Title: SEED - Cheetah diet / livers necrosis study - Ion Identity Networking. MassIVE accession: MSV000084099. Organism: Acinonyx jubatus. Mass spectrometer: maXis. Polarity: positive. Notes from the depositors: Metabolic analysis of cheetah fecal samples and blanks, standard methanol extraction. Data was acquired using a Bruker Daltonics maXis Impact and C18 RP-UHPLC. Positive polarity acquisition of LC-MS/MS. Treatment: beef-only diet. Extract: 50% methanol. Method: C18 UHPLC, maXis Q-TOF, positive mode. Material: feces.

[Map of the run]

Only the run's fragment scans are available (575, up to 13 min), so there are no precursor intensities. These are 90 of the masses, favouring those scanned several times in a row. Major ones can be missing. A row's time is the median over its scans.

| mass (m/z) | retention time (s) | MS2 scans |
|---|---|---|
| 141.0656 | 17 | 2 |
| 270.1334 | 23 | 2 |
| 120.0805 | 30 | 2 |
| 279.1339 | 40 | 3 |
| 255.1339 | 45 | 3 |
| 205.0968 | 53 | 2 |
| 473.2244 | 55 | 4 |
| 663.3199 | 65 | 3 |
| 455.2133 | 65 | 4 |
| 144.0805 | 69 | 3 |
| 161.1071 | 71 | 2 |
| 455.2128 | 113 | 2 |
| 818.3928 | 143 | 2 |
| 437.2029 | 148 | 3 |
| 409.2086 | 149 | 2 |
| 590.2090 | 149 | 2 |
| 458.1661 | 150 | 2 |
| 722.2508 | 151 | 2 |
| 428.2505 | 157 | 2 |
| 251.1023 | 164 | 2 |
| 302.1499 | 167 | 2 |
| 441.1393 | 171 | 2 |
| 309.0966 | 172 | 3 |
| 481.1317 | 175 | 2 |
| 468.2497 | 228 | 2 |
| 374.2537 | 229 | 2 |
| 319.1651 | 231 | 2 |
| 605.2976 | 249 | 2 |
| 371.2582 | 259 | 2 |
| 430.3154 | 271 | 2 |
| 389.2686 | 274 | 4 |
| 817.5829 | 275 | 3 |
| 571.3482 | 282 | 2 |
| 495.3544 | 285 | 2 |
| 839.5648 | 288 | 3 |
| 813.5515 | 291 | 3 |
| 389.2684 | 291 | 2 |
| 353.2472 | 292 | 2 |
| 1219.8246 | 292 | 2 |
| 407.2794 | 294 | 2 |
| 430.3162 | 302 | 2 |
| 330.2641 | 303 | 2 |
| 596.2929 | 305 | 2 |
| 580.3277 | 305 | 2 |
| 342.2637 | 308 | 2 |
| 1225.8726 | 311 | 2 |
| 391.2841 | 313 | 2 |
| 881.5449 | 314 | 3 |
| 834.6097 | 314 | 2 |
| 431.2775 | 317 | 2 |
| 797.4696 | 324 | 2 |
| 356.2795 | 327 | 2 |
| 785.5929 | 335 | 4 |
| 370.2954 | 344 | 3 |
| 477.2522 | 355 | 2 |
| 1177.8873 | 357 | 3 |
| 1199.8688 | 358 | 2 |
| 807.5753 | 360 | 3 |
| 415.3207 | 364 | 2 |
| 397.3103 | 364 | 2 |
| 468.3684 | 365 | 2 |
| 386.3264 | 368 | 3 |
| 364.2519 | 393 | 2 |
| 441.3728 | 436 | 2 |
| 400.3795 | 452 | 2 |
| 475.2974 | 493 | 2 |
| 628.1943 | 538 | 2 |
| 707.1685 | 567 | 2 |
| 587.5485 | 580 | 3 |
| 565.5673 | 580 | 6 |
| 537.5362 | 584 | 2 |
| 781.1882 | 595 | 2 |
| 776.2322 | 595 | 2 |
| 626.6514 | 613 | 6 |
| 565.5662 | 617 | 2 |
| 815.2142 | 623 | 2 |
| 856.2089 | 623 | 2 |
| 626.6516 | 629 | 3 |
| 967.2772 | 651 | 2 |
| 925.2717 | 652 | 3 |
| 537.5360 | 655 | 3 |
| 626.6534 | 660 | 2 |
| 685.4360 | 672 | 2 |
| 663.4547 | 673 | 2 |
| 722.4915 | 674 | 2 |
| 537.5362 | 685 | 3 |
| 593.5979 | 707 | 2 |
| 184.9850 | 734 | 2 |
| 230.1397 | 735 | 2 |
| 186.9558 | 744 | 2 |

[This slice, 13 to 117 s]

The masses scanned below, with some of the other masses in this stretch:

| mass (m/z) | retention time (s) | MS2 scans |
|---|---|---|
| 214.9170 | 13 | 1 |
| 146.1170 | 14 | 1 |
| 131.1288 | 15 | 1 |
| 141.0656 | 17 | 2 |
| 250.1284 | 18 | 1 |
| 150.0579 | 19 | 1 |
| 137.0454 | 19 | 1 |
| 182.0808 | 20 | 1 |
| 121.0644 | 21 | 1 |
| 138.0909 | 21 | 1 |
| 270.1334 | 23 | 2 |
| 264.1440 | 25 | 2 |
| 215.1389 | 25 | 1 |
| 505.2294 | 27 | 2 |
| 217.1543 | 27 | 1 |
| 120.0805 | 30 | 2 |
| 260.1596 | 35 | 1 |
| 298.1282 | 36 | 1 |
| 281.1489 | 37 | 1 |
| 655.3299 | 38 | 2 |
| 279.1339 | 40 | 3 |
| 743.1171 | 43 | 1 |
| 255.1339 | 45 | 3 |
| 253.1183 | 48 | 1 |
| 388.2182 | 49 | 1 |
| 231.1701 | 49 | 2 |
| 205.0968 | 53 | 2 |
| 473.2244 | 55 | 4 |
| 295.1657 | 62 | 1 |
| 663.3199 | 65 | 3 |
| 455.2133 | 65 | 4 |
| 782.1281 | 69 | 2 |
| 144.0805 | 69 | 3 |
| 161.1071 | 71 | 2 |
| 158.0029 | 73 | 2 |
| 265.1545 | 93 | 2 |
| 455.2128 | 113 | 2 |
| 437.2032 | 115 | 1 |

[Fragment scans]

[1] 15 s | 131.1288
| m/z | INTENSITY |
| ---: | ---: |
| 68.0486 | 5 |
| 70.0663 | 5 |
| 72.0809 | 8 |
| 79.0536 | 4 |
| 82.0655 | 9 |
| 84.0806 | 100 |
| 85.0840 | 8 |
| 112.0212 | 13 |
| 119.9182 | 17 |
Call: Likely formula C5H14N4 ([M+H]+, ion C5H15N4+).

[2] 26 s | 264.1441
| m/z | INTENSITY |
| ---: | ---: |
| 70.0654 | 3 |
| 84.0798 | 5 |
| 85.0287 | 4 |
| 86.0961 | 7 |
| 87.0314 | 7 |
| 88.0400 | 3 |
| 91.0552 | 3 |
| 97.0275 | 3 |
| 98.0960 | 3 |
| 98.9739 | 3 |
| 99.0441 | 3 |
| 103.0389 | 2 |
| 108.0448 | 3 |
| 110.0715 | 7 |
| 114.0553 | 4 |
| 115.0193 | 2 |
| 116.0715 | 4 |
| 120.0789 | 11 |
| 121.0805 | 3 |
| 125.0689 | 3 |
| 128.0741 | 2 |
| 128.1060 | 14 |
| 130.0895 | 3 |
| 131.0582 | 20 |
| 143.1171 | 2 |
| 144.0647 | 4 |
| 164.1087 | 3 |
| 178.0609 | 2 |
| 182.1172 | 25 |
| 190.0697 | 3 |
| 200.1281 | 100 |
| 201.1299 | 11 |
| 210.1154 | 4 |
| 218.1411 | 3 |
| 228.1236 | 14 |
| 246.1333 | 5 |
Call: Likely formula C11H21NO6 ([M+H]+, ion C11H22NO6+). Likely class: Carboxylic acids and derivatives.
Ranked candidates for C11H21NO6 [M+H]+: 0.19 CC(C)CC(NCC(=O)C(O)C(O)CO)C(=O)O; 0.16 CC(C)CC(NCC1(O)OCC(O)C1O)C(=O)O (in silico); 0.65 not listed
Fragment ions: 84.0798 = C5H10N+ (loss of C6H12O6); 86.0961 = C5H12N+ (loss of C6H10O6); 114.0553 = C5H8NO2+ (loss of C6H14O4); 128.1060 = C7H14NO+ (loss of C4H8O5); 144.0647 = C6H10NO3+ (loss of C5H12O3); 182.1172 = C10H16NO2+; 200.1281 = C10H18NO3+ (loss of CH2O2 + H2O); 228.1236 = C11H18NO4+ (loss of 2 H2O); 246.1333 = C11H20NO5+ (loss of H2O)

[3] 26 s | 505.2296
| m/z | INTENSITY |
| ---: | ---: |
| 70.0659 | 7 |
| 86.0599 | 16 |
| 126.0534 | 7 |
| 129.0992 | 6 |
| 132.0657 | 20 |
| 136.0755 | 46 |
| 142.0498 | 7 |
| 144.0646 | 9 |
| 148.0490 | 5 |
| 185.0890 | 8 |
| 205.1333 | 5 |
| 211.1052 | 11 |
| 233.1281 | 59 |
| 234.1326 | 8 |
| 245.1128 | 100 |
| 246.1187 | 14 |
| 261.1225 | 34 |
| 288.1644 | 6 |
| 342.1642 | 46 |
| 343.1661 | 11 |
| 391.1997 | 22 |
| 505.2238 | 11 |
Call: Likely formula C24H32N4O8 ([M+H]+, ion C24H33N4O8+). Likely class: Carboxylic acids and derivatives.
Ranked candidates for C24H32N4O8 [M+H]+: 0.17 NC(Cc1ccc(O)cc1)C(=O)N1CCCC1C(=O)N1CC(O)CC1C(=O)N1CC(O)CC1C(=O)O (in silico); 0.83 not listed
Fragment ions: 70.0659 = C4H8N+; 86.0599 = C4H8NO+; 132.0657 = C5H10NO3+; 136.0755 = C8H10NO+; 142.0498 = C6H8NO3+; 144.0646 = C6H10NO3+; 205.1333 = C12H17N2O+; 233.1281 = C13H17N2O2+; 245.1128 = C10H17N2O5+; 261.1225 = C14H17N2O3+; 342.1642 = C15H24N3O6+ (loss of C9H9NO2); 391.1997 = C21H29NO6+•; 505.2238 = precursor

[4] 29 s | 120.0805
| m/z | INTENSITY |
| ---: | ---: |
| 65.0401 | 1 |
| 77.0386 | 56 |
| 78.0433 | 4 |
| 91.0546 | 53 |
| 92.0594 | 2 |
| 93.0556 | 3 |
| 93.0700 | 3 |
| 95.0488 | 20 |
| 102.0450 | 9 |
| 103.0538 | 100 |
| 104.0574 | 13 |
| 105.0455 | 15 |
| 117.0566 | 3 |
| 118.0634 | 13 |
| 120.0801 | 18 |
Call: Ion formula C8H10N+; adduct and structure open.
Fragment ions: 77.0386 = C6H5+ (loss of C2H5N); 91.0546 = C7H7+ (loss of CH3N); 103.0538 = C8H7+ (loss of NH3); 120.0801 = precursor

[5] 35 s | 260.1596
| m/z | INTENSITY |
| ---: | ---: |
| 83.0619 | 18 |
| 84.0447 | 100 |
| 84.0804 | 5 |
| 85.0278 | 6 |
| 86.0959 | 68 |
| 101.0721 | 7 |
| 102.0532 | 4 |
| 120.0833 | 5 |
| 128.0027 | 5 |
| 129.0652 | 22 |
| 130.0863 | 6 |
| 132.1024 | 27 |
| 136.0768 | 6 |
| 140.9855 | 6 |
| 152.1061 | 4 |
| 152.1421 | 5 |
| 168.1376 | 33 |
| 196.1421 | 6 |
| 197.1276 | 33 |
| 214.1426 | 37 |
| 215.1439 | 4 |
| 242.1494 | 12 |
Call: Tentatively Gln-Leu, CC(C)CC(NC(=O)C(N)CCC(N)=O)C(=O)O or a related isomer (C11H21N3O4, [M+H]+). Likely class: Carboxylic acids and derivatives.
Fragment ions: 84.0447 = C4H6NO+ (loss of C7H16N2O3); 84.0804 = C5H10N+ (loss of C6H12N2O4); 85.0278 = C4H5O2+ (loss of C7H17N3O2); 86.0959 = C5H12N+ (loss of C6H10N2O4); 129.0652 = C5H9N2O2+ (loss of C6H13NO2); 130.0863 = C6H12NO2+ (loss of C5H10N2O2); 132.1024 = C6H14NO2+ (loss of C5H8N2O2); 152.1061 = C9H14NO+ (loss of C2H8N2O3); 152.1421 = C10H18N+ (loss of CH4N2O4); 168.1376 = C10H18NO+ (loss of CH4N2O3); 197.1276 = C10H17N2O2+ (loss of CH5NO2); 242.1494 = C11H20N3O3+ (loss of H2O)

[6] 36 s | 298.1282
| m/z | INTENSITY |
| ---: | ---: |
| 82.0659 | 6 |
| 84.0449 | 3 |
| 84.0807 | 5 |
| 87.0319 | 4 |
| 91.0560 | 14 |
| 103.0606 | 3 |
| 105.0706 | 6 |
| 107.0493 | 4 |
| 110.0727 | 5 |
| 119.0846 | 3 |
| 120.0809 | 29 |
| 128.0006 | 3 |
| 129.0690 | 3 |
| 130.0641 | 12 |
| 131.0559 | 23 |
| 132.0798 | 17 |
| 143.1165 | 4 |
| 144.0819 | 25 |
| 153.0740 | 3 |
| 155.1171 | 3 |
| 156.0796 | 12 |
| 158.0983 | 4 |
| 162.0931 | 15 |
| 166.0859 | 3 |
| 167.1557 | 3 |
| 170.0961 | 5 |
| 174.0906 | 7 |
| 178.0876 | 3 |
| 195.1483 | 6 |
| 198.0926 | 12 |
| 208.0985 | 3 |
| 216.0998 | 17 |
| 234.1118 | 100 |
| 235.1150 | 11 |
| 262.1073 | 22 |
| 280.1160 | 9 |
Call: Likely formula C14H19NO6 ([M+H]+, ion C14H20NO6+). Likely class: Carboxylic acids and derivatives.
Ranked candidates for C14H19NO6 [M+H]+: 0.11 O=C(O)C(Cc1ccccc1)NCC(=O)C(O)C(O)CO; 0.09 O=C(O)C(Cc1ccccc1)NCC1(O)OCC(O)C1O; 0.05 O=CC(NC(Cc1ccccc1)C(=O)O)C(O)C(O)CO (in silico); 0.75 not listed
Fragment ions: 82.0659 = C5H8N+; 84.0807 = C5H10N+; 105.0706 = C8H9+ (loss of C6H11NO6); 120.0809 = C8H10N+ (loss of C6H10O6); 130.0641 = C9H8N+ (loss of C5H12O6); 132.0798 = C9H10N+ (loss of C5H10O6); 156.0796 = C11H10N+; 170.0961 = C12H12N+; 174.0906 = C11H12NO+ (loss of C3H8O5); 234.1118 = C13H16NO3+ (loss of CH2O2 + H2O); 262.1073 = C14H16NO4+ (loss of 2 H2O); 280.1160 = C14H18NO5+ (loss of H2O)

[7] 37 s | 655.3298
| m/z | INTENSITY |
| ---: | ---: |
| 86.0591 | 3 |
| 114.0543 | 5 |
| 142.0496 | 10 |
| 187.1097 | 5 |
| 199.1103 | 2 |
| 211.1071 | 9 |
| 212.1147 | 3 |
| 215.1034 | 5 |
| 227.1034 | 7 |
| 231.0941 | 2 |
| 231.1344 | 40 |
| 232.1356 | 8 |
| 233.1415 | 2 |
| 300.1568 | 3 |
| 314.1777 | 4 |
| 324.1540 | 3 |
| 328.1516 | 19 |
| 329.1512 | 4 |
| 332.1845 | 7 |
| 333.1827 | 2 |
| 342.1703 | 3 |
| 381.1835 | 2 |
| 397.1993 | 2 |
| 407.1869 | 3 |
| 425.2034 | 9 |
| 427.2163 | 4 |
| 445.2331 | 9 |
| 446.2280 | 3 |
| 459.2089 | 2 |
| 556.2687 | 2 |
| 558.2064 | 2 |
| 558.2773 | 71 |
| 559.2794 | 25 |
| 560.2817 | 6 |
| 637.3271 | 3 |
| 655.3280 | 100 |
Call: Likely formula C29H46N6O11 ([M+H]+, ion C29H47N6O11+). Likely class: Carboxylic acids and derivatives.
Ranked candidates for C29H46N6O11 [M+H]+: 0.16 CC(C)C(NC(=O)C1CC(O)CN1C(=O)C(NC(=O)C1CC(O)CN1C(=O)C1CC(O)CN1C(=O)C1CCCN1)C(C)O)C(=O)O (in silico); 0.84 not listed
Fragment ions: 86.0591 = C4H8NO+; 114.0543 = C5H8NO2+; 142.0496 = C6H8NO3+; 211.1071 = C10H15N2O3+; 215.1034 = C10H11N6+; 227.1034 = C11H11N6+; 329.1512 = C19H17N6+; 332.1845 = C19H26NO4+; 407.1869 = C14H27N6O8+; 445.2331 = C24H33N2O6+; 558.2773 = C24H40N5O10+ (loss of C5H7NO); 655.3280 = precursor

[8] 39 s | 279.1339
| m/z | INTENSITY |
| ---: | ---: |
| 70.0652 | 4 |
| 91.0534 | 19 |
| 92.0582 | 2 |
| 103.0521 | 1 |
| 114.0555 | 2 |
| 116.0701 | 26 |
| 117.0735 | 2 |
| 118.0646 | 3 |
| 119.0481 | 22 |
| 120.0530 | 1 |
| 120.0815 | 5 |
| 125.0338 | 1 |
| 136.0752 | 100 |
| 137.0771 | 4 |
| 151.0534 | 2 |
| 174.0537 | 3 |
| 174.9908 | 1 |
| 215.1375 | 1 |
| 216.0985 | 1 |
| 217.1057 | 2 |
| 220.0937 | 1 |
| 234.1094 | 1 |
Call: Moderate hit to tyrosyl-proline, NC(Cc1ccc(O)cc1)C(=O)N1CCCC1C(=O)O; C14H18N2O4 as [M+H]+. The formula is firmer than the structure. Compound class: Carboxylic acids and derivatives.
Fragment ions: 70.0652 = C4H8N+; 91.0534 = C7H7+ (loss of C7H12N2O4); 114.0555 = C5H8NO2+ (loss of C9H11NO2); 116.0701 = C5H10NO2+ (loss of C9H9NO2); 118.0646 = C8H8N+ (loss of C6H11NO4); 119.0481 = C8H7O+ (loss of C6H12N2O3); 136.0752 = C8H10NO+ (loss of C6H9NO3)

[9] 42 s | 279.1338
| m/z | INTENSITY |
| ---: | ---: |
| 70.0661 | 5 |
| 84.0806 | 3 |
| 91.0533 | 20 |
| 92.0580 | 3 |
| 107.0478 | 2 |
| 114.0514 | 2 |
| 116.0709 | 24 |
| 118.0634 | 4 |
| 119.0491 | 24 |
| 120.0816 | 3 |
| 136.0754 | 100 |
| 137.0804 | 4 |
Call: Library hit: tyrosyl-proline; C14H18N2O4; [M+H]+; NC(Cc1ccc(O)cc1)C(=O)N1CCCC1C(=O)O. Class: Organic acids and derivatives / Carboxylic acids and derivatives.
Fragment ions: 91.0533 = C7H7+ benzyl/tropylium; 116.0709 = C5H10NO2+ (loss of C9H9NO2); 119.0491 = C8H7O+ (loss of C6H12N2O3); 136.0754 = C8H10NO+ tyrosine immonium

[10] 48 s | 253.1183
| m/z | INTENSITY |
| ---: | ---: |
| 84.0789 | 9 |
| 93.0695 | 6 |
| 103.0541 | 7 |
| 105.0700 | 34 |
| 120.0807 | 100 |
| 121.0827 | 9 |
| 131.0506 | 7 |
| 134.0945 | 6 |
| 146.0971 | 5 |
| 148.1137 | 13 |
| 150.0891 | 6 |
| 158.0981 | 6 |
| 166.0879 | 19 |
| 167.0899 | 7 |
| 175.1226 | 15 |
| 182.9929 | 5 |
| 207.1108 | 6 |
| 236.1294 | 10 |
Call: Tentatively Ser-phe, NC(CO)C(=O)NC(Cc1ccccc1)C(=O)O or a related isomer (C12H16N2O4, [M+H]+). Likely class: Carboxylic acids and derivatives. This scan alone may not settle the call.
Fragment ions: 93.0695 = C7H9+ (loss of C5H8N2O4); 103.0541 = C8H7+ (loss of C4H10N2O4); 105.0700 = C8H9+ (loss of C4H8N2O4); 120.0807 = C8H10N+ (loss of C4H7NO4); 146.0971 = C10H12N+ (loss of C2H5NO4); 175.1226 = C11H15N2+ (loss of CH2O4)

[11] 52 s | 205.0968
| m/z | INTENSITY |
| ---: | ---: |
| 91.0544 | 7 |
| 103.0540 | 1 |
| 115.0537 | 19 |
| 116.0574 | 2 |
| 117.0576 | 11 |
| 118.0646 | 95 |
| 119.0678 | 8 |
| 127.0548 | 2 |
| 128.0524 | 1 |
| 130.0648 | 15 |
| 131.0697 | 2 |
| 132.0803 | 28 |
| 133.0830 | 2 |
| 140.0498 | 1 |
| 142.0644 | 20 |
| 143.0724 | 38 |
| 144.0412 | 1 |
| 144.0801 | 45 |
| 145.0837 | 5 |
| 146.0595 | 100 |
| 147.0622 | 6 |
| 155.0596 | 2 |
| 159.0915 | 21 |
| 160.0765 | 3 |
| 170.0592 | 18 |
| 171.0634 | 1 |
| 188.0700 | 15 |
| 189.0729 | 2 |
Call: Tryptophan, C11H12N2O2, [M+H]+, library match (level 2). SMILES NC(Cc1c[nH]c2ccccc12)C(=O)O. Belongs to Organoheterocyclic compounds > Indoles and derivatives.
Fragment ions: 91.0544 = C7H7+ (loss of C4H6N2O2); 115.0537 = C9H7+ (loss of C2H6N2O2); 117.0576 = C8H7N+•; 118.0646 = C8H8N+ (loss of C3H5NO2); 127.0548 = C10H7+ (loss of CH6N2O2); 130.0648 = C9H8N+ indolylmethyl (quinolinium); 132.0803 = C9H10N+ (loss of C2H3NO2); 142.0644 = C10H8N+ (loss of CH5NO2); 143.0724 = C10H9N+•; 144.0801 = C10H10N+ (loss of CH3NO2); 146.0595 = C9H8NO+ (loss of C2H5NO); 159.0915 = C10H11N2+ tryptophan immonium; 170.0592 = C11H8NO+ (loss of H2O + NH3); 188.0700 = C11H10NO2+ (loss of NH3)

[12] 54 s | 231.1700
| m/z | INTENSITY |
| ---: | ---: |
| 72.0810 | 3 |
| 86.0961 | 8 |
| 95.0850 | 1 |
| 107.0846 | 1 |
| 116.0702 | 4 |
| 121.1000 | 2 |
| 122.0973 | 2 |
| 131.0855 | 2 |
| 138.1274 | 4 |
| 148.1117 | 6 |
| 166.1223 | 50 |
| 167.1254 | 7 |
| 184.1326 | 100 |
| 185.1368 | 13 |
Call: Likely formula C11H22N2O3 ([M+H]+, ion C11H23N2O3+). Likely class: Carboxylic acids and derivatives. This scan alone may not settle the call.
Fragment ions: 86.0961 = C5H12N+ (loss of C6H11NO3); 148.1117 = C10H14N+; 166.1223 = C10H16NO+; 184.1326 = C10H18NO2+ (loss of CH5NO)

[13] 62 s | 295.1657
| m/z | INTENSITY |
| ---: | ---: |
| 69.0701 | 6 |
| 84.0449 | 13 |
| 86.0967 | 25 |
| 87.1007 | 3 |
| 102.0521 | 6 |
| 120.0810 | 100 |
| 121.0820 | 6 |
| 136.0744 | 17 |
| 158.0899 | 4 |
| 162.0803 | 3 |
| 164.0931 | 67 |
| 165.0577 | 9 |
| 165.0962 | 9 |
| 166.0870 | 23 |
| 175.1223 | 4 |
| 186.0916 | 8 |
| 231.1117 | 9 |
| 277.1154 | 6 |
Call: Likely formula C15H22N2O4 ([M+H]+, ion C15H23N2O4+). Likely class: Carboxylic acids and derivatives. This scan alone may not settle the call.
Ranked candidates for C15H22N2O4 [M+H]+: 0.10 2-(6-aminohexanoylamino)-3-(4-hydroxyphenyl)propanoic acid, NCCCCCC(=O)NC(Cc1ccc(O)cc1)C(=O)O; 0.09 H-Leu-Tyr-OH, CC(C)CC(N)C(=O)NC(Cc1ccc(O)cc1)C(=O)O; 0.03 Ile-Tyr, CCC(C)C(N)C(=O)NC(Cc1ccc(O)cc1)C(=O)O; 0.78 not listed
Fragment ions: 69.0701 = C5H9+; 84.0449 = C4H6NO+; 86.0967 = C5H12N+; 120.0810 = C8H10N+ (loss of C7H13NO4); 136.0744 = C8H10NO+ (loss of C7H13NO3); 164.0931 = C9H12N2O+•; 186.0916 = C12H12NO+; 231.1117 = C13H15N2O2+

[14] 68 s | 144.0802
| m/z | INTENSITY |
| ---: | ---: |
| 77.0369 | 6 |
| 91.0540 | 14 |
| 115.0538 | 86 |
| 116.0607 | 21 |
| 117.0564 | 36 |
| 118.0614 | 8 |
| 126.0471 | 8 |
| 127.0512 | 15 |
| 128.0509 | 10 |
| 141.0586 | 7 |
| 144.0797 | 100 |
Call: Ion formula C10H10N+; adduct and structure open. Likely class: Indoles and derivatives.
Fragment ions: 91.0540 = C7H7+ (loss of C3H3N); 115.0538 = C9H7+ (loss of CH3N); 117.0564 = C8H7N+•; 144.0797 = precursor

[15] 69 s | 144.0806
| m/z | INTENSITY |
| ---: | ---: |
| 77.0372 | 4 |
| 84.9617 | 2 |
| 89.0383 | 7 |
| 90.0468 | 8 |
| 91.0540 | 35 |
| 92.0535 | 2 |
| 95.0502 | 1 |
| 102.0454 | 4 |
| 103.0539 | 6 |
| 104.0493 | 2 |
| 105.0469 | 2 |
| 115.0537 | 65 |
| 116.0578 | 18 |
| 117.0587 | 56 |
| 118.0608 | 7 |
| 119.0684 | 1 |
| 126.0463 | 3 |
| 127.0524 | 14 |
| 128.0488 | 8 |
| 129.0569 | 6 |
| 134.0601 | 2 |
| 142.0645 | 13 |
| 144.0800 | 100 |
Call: Ion formula C10H10N+; adduct and structure open. Likely class: Indoles and derivatives.
Fragment ions: 89.0383 = C7H5+ (loss of C3H5N); 90.0468 = C7H6+•; 91.0540 = C7H7+ (loss of C3H3N); 103.0539 = C8H7+ (loss of C2H3N); 115.0537 = C9H7+ (loss of CH3N); 128.0488 = C9H6N+ (loss of CH4); 144.0800 = precursor

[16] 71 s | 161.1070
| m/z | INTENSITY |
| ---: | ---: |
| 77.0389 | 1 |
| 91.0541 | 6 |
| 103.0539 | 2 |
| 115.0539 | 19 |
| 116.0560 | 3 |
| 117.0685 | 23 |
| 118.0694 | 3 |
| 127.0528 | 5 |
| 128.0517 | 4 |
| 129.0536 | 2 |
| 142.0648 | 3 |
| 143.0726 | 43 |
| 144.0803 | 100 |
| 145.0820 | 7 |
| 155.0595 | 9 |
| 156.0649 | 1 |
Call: [M+H]+ of C10H12N2, probably Tryptamine, NCCc1c[nH]c2ccccc12. Likely class: Indoles and derivatives.
Ranked candidates for C10H12N2 [M+H]+: 0.83 Tryptamine, NCCc1c[nH]c2ccccc12; 0.17 not listed
Fragment ions: 91.0541 = C7H7+ (loss of C3H6N2); 115.0539 = C9H7+ (loss of CH6N2); 143.0726 = C10H9N+•; 144.0803 = C10H10N+ (loss of NH3)

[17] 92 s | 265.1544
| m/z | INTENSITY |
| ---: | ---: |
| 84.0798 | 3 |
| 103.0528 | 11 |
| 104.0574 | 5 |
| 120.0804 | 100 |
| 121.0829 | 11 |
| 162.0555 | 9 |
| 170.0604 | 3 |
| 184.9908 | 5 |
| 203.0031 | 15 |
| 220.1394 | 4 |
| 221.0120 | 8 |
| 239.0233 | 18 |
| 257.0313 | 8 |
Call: Likely formula C14H20N2O3 ([M+H]+, ion C14H21N2O3+). Likely class: Carboxylic acids and derivatives.
Ranked candidates for C14H20N2O3 [M+H]+: 0.18 Phenylalanylvaline, CC(C)C(NC(=O)C(N)Cc1ccccc1)C(=O)O; 0.82 not listed
Fragment ions: 120.0804 = C8H10N+ (loss of C6H11NO3); 162.0555 = C9H8NO2+ (loss of C5H13NO)

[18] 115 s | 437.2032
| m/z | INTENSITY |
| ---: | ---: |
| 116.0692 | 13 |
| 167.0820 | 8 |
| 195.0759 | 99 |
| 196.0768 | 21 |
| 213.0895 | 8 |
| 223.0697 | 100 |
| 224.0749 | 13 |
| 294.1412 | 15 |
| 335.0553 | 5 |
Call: Tentative composition C20H29N4O7+.

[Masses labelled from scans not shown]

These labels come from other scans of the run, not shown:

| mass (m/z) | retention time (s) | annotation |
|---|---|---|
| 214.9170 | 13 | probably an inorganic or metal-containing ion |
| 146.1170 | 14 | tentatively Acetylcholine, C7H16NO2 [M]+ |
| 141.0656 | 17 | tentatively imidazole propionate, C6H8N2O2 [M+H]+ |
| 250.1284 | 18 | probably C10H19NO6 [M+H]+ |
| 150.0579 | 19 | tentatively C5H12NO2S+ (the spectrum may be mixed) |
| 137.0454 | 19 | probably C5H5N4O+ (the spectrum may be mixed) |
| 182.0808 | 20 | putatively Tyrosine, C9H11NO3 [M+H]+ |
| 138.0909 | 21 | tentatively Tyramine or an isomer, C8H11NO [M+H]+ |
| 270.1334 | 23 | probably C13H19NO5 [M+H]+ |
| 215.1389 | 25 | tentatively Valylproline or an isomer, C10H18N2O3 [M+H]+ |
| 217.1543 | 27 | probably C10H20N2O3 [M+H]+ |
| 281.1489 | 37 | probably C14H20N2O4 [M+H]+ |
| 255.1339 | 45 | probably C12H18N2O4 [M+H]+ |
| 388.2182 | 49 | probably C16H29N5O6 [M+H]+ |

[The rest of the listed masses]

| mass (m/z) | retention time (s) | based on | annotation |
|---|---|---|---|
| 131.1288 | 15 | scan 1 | probably C5H14N4 [M+H]+ |
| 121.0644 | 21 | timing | probably [M+H-NH3]+ of the molecule that gives 138.0909 (tentatively Tyramine or an isomer) |
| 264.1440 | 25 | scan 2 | probably C11H21NO6 [M+H]+ |
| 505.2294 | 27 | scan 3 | probably C24H32N4O8 [M+H]+ |
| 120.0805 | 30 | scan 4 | C8H10N+ |
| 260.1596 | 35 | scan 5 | tentatively Gln-Leu or an isomer, C11H21N3O4 [M+H]+ |
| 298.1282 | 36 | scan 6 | probably C14H19NO6 [M+H]+ |
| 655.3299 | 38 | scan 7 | probably C29H46N6O11 [M+H]+ |
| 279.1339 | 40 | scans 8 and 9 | putatively tyrosyl-proline, C14H18N2O4 [M+H]+ |
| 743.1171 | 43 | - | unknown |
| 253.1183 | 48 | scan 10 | tentatively Ser-phe or an isomer, C12H16N2O4 [M+H]+ |
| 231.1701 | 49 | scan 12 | probably C11H22N2O3 [M+H]+ |
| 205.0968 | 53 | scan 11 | putatively Tryptophan, C11H12N2O2 [M+H]+ |
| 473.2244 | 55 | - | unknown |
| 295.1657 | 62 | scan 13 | probably C15H22N2O4 [M+H]+ |
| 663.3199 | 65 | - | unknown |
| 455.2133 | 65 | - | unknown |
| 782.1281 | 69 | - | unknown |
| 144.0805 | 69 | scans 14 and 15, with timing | probably [M+H-NH3]+ of the molecule that gives 161.1071 (likely Tryptamine) |
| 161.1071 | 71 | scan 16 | likely Tryptamine, C10H12N2 [M+H]+ |
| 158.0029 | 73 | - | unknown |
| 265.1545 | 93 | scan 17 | probably C14H20N2O3 [M+H]+ |
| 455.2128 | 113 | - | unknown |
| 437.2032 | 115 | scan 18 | tentatively C20H29N4O7+ |

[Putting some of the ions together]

- At 21 s, 2 masses probably come from one molecule, tentatively Tyramine or an isomer (C8H11NO): 138.0909 [M+H]+ and 121.0644 [M+H-NH3]+.
- At 71 s, 2 masses probably come from one molecule, likely Tryptamine (C10H12N2): 161.1071 [M+H]+ and 144.0805 [M+H-NH3]+.